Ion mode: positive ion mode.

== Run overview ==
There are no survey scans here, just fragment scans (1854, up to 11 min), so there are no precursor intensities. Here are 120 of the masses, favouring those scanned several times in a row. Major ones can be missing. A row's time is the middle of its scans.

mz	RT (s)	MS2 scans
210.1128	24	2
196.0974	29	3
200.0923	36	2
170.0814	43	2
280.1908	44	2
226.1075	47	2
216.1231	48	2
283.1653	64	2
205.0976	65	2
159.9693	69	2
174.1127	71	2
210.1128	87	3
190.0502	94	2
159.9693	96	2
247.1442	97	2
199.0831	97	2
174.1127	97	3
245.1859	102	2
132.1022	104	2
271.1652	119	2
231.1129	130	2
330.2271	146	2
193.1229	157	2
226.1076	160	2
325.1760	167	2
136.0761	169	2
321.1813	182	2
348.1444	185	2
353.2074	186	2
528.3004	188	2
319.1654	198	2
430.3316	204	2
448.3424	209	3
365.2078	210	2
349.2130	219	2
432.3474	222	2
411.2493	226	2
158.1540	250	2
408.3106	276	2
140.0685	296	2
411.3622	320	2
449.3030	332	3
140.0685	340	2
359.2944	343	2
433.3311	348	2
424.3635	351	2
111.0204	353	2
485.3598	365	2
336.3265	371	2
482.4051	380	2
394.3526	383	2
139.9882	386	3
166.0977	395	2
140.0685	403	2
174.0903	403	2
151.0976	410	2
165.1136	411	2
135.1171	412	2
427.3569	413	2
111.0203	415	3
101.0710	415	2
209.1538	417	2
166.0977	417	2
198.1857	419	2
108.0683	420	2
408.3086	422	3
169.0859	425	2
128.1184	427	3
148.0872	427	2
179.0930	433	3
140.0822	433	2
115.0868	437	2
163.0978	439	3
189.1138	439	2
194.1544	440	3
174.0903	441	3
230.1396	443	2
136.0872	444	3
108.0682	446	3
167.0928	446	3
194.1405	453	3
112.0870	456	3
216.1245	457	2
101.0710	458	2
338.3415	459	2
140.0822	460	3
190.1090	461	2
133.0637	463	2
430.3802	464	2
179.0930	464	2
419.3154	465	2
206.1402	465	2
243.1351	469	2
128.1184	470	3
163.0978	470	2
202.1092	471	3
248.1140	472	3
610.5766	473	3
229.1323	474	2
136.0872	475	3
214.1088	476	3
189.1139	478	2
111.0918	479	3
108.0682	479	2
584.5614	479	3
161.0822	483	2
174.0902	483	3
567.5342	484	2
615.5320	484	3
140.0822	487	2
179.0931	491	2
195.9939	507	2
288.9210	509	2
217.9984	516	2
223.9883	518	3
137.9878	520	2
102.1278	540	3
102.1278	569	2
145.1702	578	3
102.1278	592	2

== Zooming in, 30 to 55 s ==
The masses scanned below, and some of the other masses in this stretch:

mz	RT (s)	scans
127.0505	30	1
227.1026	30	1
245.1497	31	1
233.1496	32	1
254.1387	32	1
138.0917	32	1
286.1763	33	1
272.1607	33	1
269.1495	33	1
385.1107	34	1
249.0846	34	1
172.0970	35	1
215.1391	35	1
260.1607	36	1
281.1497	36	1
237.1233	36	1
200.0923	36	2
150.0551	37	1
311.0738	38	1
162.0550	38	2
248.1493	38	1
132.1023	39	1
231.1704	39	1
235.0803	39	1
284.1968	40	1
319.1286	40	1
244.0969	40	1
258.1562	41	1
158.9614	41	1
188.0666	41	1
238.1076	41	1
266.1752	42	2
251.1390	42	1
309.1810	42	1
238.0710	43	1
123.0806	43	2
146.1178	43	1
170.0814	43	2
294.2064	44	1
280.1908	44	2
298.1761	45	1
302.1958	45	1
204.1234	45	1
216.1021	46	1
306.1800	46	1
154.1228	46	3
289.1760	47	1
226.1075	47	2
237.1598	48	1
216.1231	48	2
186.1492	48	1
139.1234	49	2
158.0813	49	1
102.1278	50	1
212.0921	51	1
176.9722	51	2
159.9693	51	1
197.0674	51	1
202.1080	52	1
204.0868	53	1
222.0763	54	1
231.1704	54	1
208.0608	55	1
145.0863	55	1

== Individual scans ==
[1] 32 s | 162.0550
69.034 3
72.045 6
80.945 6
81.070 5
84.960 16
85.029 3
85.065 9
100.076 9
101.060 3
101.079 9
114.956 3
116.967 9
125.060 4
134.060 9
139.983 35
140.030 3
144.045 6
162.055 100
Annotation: Best ion formula, uncertain: C9H8NO2+.

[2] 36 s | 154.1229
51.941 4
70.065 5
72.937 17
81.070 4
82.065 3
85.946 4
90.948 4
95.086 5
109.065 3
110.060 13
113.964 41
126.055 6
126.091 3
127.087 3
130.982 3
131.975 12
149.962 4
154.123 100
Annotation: Best ion formula, uncertain: C9H16NO+. A better scan would help confirm this.

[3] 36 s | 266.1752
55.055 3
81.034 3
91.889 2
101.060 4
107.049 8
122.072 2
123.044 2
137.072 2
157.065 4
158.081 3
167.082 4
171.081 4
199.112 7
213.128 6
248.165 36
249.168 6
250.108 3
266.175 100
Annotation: Ion formula C15H24NO3+; adduct and structure open. (p = 0.98).
Assigned peaks: 55.055 C4H7+; 81.034 C5H5O+; 101.060 C5H9O2+; 107.049 C7H7O+; 123.044 C7H7O2+; 158.081 C7H12NO3+; 171.081 C12H11O+; 199.112 C14H15O+; 213.128 C15H17O+ loss of 2 H2O + NH3; 248.165 C15H22NO2+ loss of H2O; 266.175 precursor

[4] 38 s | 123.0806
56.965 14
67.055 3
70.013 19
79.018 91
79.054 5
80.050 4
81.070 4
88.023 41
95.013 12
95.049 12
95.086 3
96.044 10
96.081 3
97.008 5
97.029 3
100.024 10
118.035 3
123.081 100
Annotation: C8H11O+; most likely C8H10O as [M+H]+. No structure assigned.

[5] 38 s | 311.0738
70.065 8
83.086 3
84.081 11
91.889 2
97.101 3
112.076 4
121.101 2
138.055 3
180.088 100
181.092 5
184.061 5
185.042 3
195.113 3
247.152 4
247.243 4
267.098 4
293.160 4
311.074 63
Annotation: By mass alone: 84.081 C5H10N+, 70.065 C4H8N+. No confident formula. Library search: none.

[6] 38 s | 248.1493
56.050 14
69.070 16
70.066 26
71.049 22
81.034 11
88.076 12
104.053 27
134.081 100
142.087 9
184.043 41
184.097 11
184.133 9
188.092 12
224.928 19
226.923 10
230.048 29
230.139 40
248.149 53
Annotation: C11H22NO5+; most likely C11H21NO5 as [M+H]+. No structure assigned. (p = 0.96). Likely class: Carboxylic acids and derivatives.
Assigned peaks: 56.050 C3H6N+; 69.070 C5H9+; 70.066 C4H8N+; 71.049 C4H7O+; 81.034 C5H5O+; 88.076 C4H10NO+; 134.081 C5H12NO3+; 142.087 C7H12NO2+; 184.097 C9H14NO3+; 184.133 C10H18NO2+ loss of CH2O2 + H2O; 188.092 C8H14NO4+ loss of C3H8O; 230.139 C11H20NO4+ loss of H2O; 248.149 precursor

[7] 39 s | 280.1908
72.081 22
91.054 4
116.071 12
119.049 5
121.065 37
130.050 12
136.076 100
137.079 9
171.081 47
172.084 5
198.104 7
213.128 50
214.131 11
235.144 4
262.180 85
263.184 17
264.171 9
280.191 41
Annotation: Ion formula C16H26NO3+; adduct and structure open. (p = 0.99).
Assigned peaks: 72.081 C4H10N+; 116.071 C5H10NO2+; 119.049 C8H7O+; 121.065 C8H9O+; 130.050 C5H8NO3+; 136.076 C8H10NO+; 213.128 C15H17O+; 262.180 C16H24NO2+ loss of H2O; 280.191 precursor

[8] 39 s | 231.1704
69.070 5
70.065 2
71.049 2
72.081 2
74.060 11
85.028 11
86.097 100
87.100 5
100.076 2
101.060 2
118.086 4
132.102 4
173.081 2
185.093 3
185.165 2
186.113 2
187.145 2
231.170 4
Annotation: Tentatively H-Ile-Val-OH, CCC(C)C(N)C(=O)NC(C(=O)O)C(C)C or a related isomer (C11H22N2O3, [M+H]+). (p = 0.50). Likely class: Carboxylic acids and derivatives.
Assigned peaks: 69.070 C5H9+; 74.060 C3H8NO+; 85.028 C4H5O2+; 86.097 C5H12N+; 231.170 precursor

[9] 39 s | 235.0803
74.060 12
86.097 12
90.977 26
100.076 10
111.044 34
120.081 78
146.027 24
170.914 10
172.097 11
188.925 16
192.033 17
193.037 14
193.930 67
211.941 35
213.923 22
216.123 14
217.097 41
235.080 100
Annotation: Ion formula C8H12N4NaO3+; adduct and structure open. Another ion of the same compound would help confirm this.

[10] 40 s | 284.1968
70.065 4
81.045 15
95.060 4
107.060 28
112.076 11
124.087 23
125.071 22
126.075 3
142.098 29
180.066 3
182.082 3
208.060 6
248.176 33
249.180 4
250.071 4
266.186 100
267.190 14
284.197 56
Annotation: C14H26N3O3+; most likely C14H25N3O3 as [M+H]+. No structure assigned. (p = 0.96).
Candidates for C14H25N3O3 [M+H]+, with the chance of each: CCCCCC(O)CC(=O)NC(CO)Cc1cnc[nH]1 (in silico): 0.07; CCC(O)CCCCC(=O)NC(CO)Cc1cnc[nH]1 (in silico): 0.03; O=C(CCCCCCCO)NC(CO)Cc1cnc[nH]1 (in silico): 0.03; not listed: 0.87
Assigned peaks: 81.045 C4H5N2+; 107.060 C6H7N2+; 112.076 C6H10NO+; 124.087 C6H10N3+; 125.071 C6H9N2O+; 142.098 C6H12N3O+; 248.176 C14H22N3O+ loss of 2 H2O; 266.186 C14H24N3O2+ loss of H2O; 284.197 precursor

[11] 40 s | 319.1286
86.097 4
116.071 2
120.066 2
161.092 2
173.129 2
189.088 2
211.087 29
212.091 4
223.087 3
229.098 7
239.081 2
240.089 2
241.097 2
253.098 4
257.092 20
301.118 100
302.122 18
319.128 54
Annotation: Best ion formula, uncertain: C16H19N2O5+. (p = 0.81).
Candidates for C16H18N2O5 [M+H]+, with the chance of each: OCc1cc2c([nH]c3ccccc32)c(C(O)C(O)C(O)CO)n1: 0.05; 1-(1H-perimidin-2-yl)pentane-1,2,3,4,5-pentol, OCC(O)C(O)C(O)C(O)C1=Nc2cccc3cccc(c23)N1: 0.05; not listed: 0.90
Assigned peaks: 211.087 C13H11N2O+; 229.098 C13H13N2O2+ loss of C3H6O3; 257.092 C14H13N2O3+ loss of C2H6O2; 301.118 C16H17N2O4+ loss of H2O; 319.128 precursor

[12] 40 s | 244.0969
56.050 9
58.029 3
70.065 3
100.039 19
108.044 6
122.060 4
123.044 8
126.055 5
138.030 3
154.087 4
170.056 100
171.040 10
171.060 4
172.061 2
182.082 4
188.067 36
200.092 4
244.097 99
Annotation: Best ion formula, uncertain: C14H14NO3+. The call may need more than this one scan. Some main peaks are unassigned, so the spectrum may be mixed.

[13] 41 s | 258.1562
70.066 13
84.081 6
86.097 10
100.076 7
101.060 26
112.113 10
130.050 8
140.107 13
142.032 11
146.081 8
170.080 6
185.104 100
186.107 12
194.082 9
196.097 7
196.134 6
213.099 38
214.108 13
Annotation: Neutral losses: C2H7N to 213.099. By mass alone: 140.107 C8H14NO+, 112.113 C7H14N+, 100.076 C5H10NO+, 86.097 C5H12N+, 84.081 C5H10N+, 70.066 C4H8N+. No confident formula. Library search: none.

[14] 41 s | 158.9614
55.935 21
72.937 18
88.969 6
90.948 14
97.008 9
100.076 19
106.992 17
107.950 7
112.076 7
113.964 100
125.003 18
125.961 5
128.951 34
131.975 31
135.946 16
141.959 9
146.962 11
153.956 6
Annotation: Reads as salt cluster ion. (p = 0.80)

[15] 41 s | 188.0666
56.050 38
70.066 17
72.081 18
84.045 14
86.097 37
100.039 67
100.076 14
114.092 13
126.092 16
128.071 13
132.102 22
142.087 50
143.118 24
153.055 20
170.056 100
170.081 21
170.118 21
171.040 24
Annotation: Neutral losses: NH3 to 171.040, H2O to 170.056. By mass alone: 171.040 C6H7N2O4+, 170.056 C6H8N3O3+, 100.076 C5H10NO+, 100.039 C4H6NO2+, 84.045 C4H6NO+, 70.066 C4H8N+, 56.050 C3H6N+. Possible markers: 70.066 (proline immonium). No confident formula. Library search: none.

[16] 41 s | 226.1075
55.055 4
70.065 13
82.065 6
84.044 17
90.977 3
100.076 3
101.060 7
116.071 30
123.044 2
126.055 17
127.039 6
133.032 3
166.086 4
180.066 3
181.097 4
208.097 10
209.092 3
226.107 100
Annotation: Ion formula C11H16NO4+; adduct and structure open. (p = 0.98).
Assigned peaks: 55.055 C4H7+; 70.065 C4H8N+; 82.065 C5H8N+; 84.044 C4H6NO+; 100.076 C5H10NO+; 101.060 C5H9O2+; 116.071 C5H10NO2+; 123.044 C7H7O2+; 126.055 C6H8NO2+; 127.039 C6H7O3+ loss of C5H9NO; 166.086 C9H12NO2+ loss of C2H4O2; 180.066 C9H10NO3+ loss of C2H6O; 208.097 C11H14NO3+ loss of H2O; 226.107 precursor

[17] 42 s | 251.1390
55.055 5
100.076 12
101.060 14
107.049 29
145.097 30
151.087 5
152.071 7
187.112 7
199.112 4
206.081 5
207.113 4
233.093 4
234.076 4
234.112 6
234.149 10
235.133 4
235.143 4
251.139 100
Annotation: Best ion formula, uncertain: C13H19N2O3+. (p = 0.89).
Assigned peaks: 55.055 C4H7+; 100.076 C5H10NO+; 101.060 C5H9O2+; 107.049 C7H7O+; 145.097 C6H13N2O2+; 151.087 C8H11N2O+; 152.071 C8H10NO2+ loss of C5H9NO; 206.081 C11H12NO3+ loss of C2H7N; 207.113 C11H15N2O2+ loss of C2H4O; 234.112 C13H16NO3+ loss of NH3; 251.139 precursor

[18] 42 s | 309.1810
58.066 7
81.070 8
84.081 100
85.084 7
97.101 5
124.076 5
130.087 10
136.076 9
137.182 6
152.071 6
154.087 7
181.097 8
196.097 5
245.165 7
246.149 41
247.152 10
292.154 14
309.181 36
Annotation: C16H25N2O4+; most likely C16H24N2O4 as [M+H]+. No structure assigned. (p = 0.82). Likely class: Carboxylic acids and derivatives.
Candidates for C16H24N2O4 [M+H]+, with the chance of each: NCCCCC(NC(CCc1ccccc1)C(=O)O)C(=O)O: 0.40; 6-amino-2-[3-(4-methoxyphenyl)propanoylamino]hexanoic acid, COc1ccc(CCC(=O)NC(CCCCN)C(=O)O)cc1: 0.04; not listed: 0.56
Assigned peaks: 58.066 C3H8N+; 81.070 C6H9+; 84.081 C5H10N+; 97.101 C7H13+; 124.076 C7H10NO+; 130.087 C6H12NO2+; 136.076 C8H10NO+; 152.071 C8H10NO2+; 154.087 C8H12NO2+; 181.097 C9H13N2O2+; 196.097 C10H14NO3+; 245.165 C15H21N2O+ loss of CH2O2 + H2O; 246.149 C15H20NO2+ loss of CH5NO2; 292.154 C16H22NO4+ loss of NH3; 309.181 precursor

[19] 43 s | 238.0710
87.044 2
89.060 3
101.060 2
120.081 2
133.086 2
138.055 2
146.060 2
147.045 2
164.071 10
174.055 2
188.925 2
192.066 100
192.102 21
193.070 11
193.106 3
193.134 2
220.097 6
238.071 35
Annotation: C11H12NO5+; most likely C11H11NO5 as [M+H]+. No structure assigned. (p = 0.95).
Assigned peaks: 164.071 C9H10NO2+ loss of C2H2O3; 192.066 C10H10NO3+ loss of CH2O2; 238.071 precursor

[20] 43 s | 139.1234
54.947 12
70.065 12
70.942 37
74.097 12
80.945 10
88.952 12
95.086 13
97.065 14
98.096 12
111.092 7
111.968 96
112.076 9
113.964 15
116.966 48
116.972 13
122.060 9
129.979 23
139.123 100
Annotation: Ion formula C8H15N2+; adduct and structure open. A better scan would help confirm this. Some main peaks are unassigned, so the spectrum may be mixed.

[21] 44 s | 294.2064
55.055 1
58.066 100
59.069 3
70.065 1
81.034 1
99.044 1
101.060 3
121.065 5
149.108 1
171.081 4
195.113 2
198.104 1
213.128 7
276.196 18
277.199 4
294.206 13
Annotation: C17H28NO3+; most likely C17H27NO3 as [M+H]+. No structure assigned. (p = 0.98). Likely class: Phenol ethers.
Candidates for C17H27NO3 [M+H]+, with the chance of each: COc1ccc(C(CN(C)C)C2(O)CCCC(O)C2)cc1: 0.05; Venlafaxine N-Oxide, COc1ccc(C(C[N+](C)(C)[O-])C2(O)CCCCC2)cc1: 0.04; CC1=C2CCC(C)(O)C2C2OC(=O)C(CN(C)C)C2CC1: 0.03; not listed: 0.88
Assigned peaks: 58.066 C3H8N+; 121.065 C8H9O+; 213.128 C15H17O+; 276.196 C17H26NO2+ loss of H2O; 294.206 precursor

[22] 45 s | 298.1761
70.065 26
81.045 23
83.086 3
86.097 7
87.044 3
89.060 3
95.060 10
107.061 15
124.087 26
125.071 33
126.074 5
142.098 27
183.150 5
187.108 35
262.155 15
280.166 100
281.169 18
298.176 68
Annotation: C14H24N3O4+; most likely C14H23N3O4 as [M+H]+. No structure assigned. (p = 0.92). Likely class: Fatty Acyls.
Candidates for C14H23N3O4 [M+H]+, with the chance of each: O=C(O)CCCCCCC(=O)NC(CO)Cc1cnc[nH]1 (in silico): 0.20; not listed: 0.80
Assigned peaks: 70.065 C4H8N+; 81.045 C4H5N2+; 86.097 C5H12N+; 95.060 C5H7N2+; 107.061 C6H7N2+; 124.087 C6H10N3+; 125.071 C6H9N2O+; 142.098 C6H12N3O+; 183.150 C10H19N2O+; 187.108 C8H15N2O3+; 262.155 C14H20N3O2+ loss of 2 H2O; 280.166 C14H22N3O3+ loss of H2O; 298.176 precursor

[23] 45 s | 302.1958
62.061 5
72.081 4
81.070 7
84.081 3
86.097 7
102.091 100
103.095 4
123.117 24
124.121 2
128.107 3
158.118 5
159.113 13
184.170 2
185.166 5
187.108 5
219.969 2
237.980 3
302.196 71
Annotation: Tentatively CC1(C)CC(OC(=O)CCC(=O)O)CC(C)(C)N1CCO (C15H27NO5, [M+H]+). (p = 0.62).
Candidates for C15H27NO5 [M+H]+, with the chance of each: CC1(C)CC(OC(=O)CCC(=O)O)CC(C)(C)N1CCO: 0.62; CC1(C)CC(O)CC(C)(C)N1CCOC(=O)CCC(=O)O: 0.05; CCON1C(C)(C)CC(OC(=O)CCC(=O)O)CC1(C)C: 0.04; CC(O)N1C(C)(C)CC(OC(=O)CCC(=O)O)CC1(C)C: 0.03; not listed: 0.26
Assigned peaks: 62.061 C2H8NO+; 81.070 C6H9+; 86.097 C5H12N+; 102.091 C5H12NO+; 123.117 C9H15+; 158.118 C8H16NO2+; 302.196 precursor

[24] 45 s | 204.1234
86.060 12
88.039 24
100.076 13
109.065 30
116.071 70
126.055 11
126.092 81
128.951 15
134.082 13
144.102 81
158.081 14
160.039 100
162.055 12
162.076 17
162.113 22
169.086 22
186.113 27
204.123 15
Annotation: Ion formula C9H18NO4+; adduct and structure open. (p = 1.00). Likely class: Carboxylic acids and derivatives.
Assigned peaks: 86.060 C4H8NO+; 88.039 C3H6NO2+; 100.076 C5H10NO+; 109.065 C7H9O+; 116.071 C5H10NO2+ loss of C4H8O2; 126.055 C6H8NO2+; 126.092 C7H12NO+ loss of C2H6O3; 134.082 C5H12NO3+ loss of C4H6O; 144.102 C7H14NO2+ loss of C2H4O2; 158.081 C7H12NO3+ loss of C2H6O; 162.076 C6H12NO4+ loss of C3H6; 162.113 C7H16NO3+ loss of C2H2O; 169.086 C9H13O3+ loss of H2O + NH3; 186.113 C9H16NO3+ loss of H2O; 204.123 precursor

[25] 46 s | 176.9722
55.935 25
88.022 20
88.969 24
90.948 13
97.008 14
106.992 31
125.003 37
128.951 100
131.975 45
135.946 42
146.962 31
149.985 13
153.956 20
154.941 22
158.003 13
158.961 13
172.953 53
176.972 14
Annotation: Reads as inorganic or metal-containing ion. (p = 0.80)

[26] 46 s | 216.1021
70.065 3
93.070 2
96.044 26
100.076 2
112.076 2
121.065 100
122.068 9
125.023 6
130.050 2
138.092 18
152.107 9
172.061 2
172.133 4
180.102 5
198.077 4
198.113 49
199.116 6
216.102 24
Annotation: Best ion formula, uncertain: C13H14NO2+. (p = 0.88).
Assigned peaks: 96.044 C5H6NO+; 121.065 C8H9O+ loss of C5H5NO; 216.102 precursor

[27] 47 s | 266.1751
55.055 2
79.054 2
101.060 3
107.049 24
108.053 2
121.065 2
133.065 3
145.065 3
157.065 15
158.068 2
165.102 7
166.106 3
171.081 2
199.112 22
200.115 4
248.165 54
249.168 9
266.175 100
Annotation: Ion formula C15H24NO3+; adduct and structure open. (p = 1.00).
Assigned peaks: 55.055 C4H7+; 101.060 C5H9O2+; 107.049 C7H7O+; 121.065 C8H9O+; 133.065 C9H9O+; 145.065 C10H9O+; 199.112 C14H15O+; 248.165 C15H22NO2+ loss of H2O; 266.175 precursor

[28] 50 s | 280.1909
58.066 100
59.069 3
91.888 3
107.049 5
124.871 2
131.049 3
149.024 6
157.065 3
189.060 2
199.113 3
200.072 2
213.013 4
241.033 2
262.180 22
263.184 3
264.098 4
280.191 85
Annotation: C16H26NO3+; most likely C16H25NO3 as [M+H]+. No structure assigned. (p = 0.98).
Candidates for C16H25NO3 [M+H]+, with the chance of each: Axomadol, COc1cccc(C2(O)CC(O)CCC2CN(C)C)c1: 0.08; CN(C)CC(c1ccc(O)cc1)C1(O)CCCC(O)C1: 0.08; CN(C)CC(c1ccc(O)cc1)C1(O)CCC(O)CC1: 0.04; not listed: 0.80
Assigned peaks: 58.066 C3H8N+; 107.049 C7H7O+; 149.024 C8H5O3+; 262.180 C16H24NO2+ loss of H2O; 280.191 precursor

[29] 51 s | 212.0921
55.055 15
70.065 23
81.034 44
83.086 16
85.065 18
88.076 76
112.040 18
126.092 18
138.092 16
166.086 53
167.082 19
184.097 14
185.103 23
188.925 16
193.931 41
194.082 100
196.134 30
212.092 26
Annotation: C10H14NO4+; most likely C10H13NO4 as [M+H]+. No structure assigned. (p = 0.82).
Assigned peaks: 55.055 C4H7+; 70.065 C4H8N+; 81.034 C5H5O+; 83.086 C6H11+; 85.065 C5H9O+; 88.076 C4H10NO+; 112.040 C5H6NO2+; 126.092 C7H12NO+ loss of C3H2O3; 138.092 C8H12NO+ loss of C2H2O3; 166.086 C9H12NO2+ loss of CH2O2; 184.097 C9H14NO3+ loss of CO; 194.082 C10H12NO3+ loss of H2O; 212.092 precursor

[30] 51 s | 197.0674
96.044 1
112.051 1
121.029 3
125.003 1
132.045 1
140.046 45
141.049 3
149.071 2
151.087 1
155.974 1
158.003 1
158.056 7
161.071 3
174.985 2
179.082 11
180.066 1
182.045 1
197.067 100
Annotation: C7H9N4O3+; most likely C7H8N4O3 as [M+H]+. No structure assigned. (p = 0.95).
Candidates for C7H8N4O3 [M+H]+, with the chance of each: 1,7-dimethyluric acid, Cn1c(=O)[nH]c2[nH]c(=O)n(C)c2c1=O: 0.27; 1,9-dimethyluric acid, Cn1c(=O)[nH]c2c([nH]c(=O)n2C)c1=O: 0.04; 1,3-dimethyluric acid, Cn1c(=O)c2[nH]c(=O)[nH]c2n(C)c1=O: 0.04; not listed: 0.65
Assigned peaks: 140.046 C5H6N3O2+ loss of C2H3NO; 158.056 C5H8N3O3+ loss of C2HN; 197.067 precursor

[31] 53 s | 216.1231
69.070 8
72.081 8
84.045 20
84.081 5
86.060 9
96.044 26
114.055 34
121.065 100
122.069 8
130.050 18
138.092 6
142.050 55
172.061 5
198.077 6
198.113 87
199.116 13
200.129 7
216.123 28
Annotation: C10H18NO4+; most likely C10H17NO4 as [M+H]+. No structure assigned. (p = 0.97).
Candidates for C10H17NO4 [M+H]+, with the chance of each: CC(C)(O)CCN1C(=O)CCC1C(=O)O: 0.42; not listed: 0.58
Assigned peaks: 69.070 C5H9+; 72.081 C4H10N+; 84.045 C4H6NO+; 84.081 C5H10N+; 86.060 C4H8NO+; 96.044 C5H6NO+; 114.055 C5H8NO2+; 121.065 C8H9O+; 130.050 C5H8NO3+ loss of C5H10O; 138.092 C8H12NO+ loss of C2H6O3; 142.050 C6H8NO3+ loss of C4H10O; 172.061 C7H10NO4+ loss of C3H8; 198.113 C10H16NO3+ loss of H2O; 216.123 precursor

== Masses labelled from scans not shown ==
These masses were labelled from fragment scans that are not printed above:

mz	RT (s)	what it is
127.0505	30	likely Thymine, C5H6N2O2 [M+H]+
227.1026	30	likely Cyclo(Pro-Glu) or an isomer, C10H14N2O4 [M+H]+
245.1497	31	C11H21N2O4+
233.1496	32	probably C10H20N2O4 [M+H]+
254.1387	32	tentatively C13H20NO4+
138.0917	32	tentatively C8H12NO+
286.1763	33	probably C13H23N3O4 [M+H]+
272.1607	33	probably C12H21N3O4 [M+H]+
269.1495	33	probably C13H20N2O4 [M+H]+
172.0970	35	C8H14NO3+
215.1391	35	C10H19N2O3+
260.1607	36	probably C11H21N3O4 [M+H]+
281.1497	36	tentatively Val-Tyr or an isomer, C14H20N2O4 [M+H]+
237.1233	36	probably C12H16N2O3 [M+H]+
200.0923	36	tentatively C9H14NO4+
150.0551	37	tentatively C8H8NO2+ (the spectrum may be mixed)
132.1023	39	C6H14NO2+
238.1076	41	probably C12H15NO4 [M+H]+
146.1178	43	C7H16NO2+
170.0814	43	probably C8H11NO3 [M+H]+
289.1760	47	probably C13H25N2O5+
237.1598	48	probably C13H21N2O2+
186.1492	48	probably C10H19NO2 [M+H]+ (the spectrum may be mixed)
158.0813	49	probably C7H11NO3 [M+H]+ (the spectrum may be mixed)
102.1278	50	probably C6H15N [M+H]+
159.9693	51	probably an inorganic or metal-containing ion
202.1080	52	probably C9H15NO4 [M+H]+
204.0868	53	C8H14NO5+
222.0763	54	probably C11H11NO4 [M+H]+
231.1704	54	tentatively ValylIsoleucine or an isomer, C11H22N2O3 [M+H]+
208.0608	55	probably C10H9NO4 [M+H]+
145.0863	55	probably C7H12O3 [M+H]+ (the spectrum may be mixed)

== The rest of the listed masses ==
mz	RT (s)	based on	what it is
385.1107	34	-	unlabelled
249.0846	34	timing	probably [M+Na]+ of the molecule that gives 227.1026 (likely Cyclo(Pro-Glu) or an isomer)
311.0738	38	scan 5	unlabelled
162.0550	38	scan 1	tentatively C9H8NO2+
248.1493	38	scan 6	probably C11H21NO5 [M+H]+
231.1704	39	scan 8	tentatively H-Ile-Val-OH or an isomer, C11H22N2O3 [M+H]+
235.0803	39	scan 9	probably C8H12N4NaO3+
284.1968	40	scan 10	probably C14H25N3O3 [M+H]+
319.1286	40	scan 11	tentatively C16H19N2O5+
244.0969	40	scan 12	tentatively C14H14NO3+ (the spectrum may be mixed)
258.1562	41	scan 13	unlabelled
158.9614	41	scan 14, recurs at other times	probably a salt cluster ion (perhaps background, or a peak's tail)
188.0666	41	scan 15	unlabelled
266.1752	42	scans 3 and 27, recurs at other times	C15H24NO3+ (perhaps background, or a peak's tail)
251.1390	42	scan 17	tentatively C13H19N2O3+
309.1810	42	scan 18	probably C16H24N2O4 [M+H]+
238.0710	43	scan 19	probably C11H11NO5 [M+H]+
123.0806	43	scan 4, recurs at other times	probably C8H10O [M+H]+ (perhaps background, or a peak's tail)
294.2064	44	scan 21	probably C17H27NO3 [M+H]+
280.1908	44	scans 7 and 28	probably C16H25NO3 [M+H]+
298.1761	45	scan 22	probably C14H23N3O4 [M+H]+
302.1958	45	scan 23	tentatively CC1(C)CC(OC(=O)CCC(=O)O)CC(C)(C)N1CCO, C15H27NO5 [M+H]+, usually a lab contaminant
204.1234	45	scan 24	C9H18NO4+
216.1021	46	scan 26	tentatively C13H14NO2+
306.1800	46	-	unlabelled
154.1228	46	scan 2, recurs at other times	tentatively C9H16NO+ (perhaps background, or a peak's tail)
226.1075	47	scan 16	C11H16NO4+
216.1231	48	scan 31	probably C10H17NO4 [M+H]+
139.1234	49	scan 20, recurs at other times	probably C8H15N2+ (the spectrum may be mixed) (perhaps background, or a peak's tail)
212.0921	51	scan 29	probably C10H13NO4 [M+H]+
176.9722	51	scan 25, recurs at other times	probably an inorganic or metal-containing ion (perhaps background, or a peak's tail)
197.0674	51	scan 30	probably C7H8N4O3 [M+H]+

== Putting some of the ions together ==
- At 30 s, 2 masses probably come from one molecule, likely Cyclo(Pro-Glu) or an isomer (C10H14N2O4): 227.1026 [M+H]+ and 249.0846 [M+Na]+.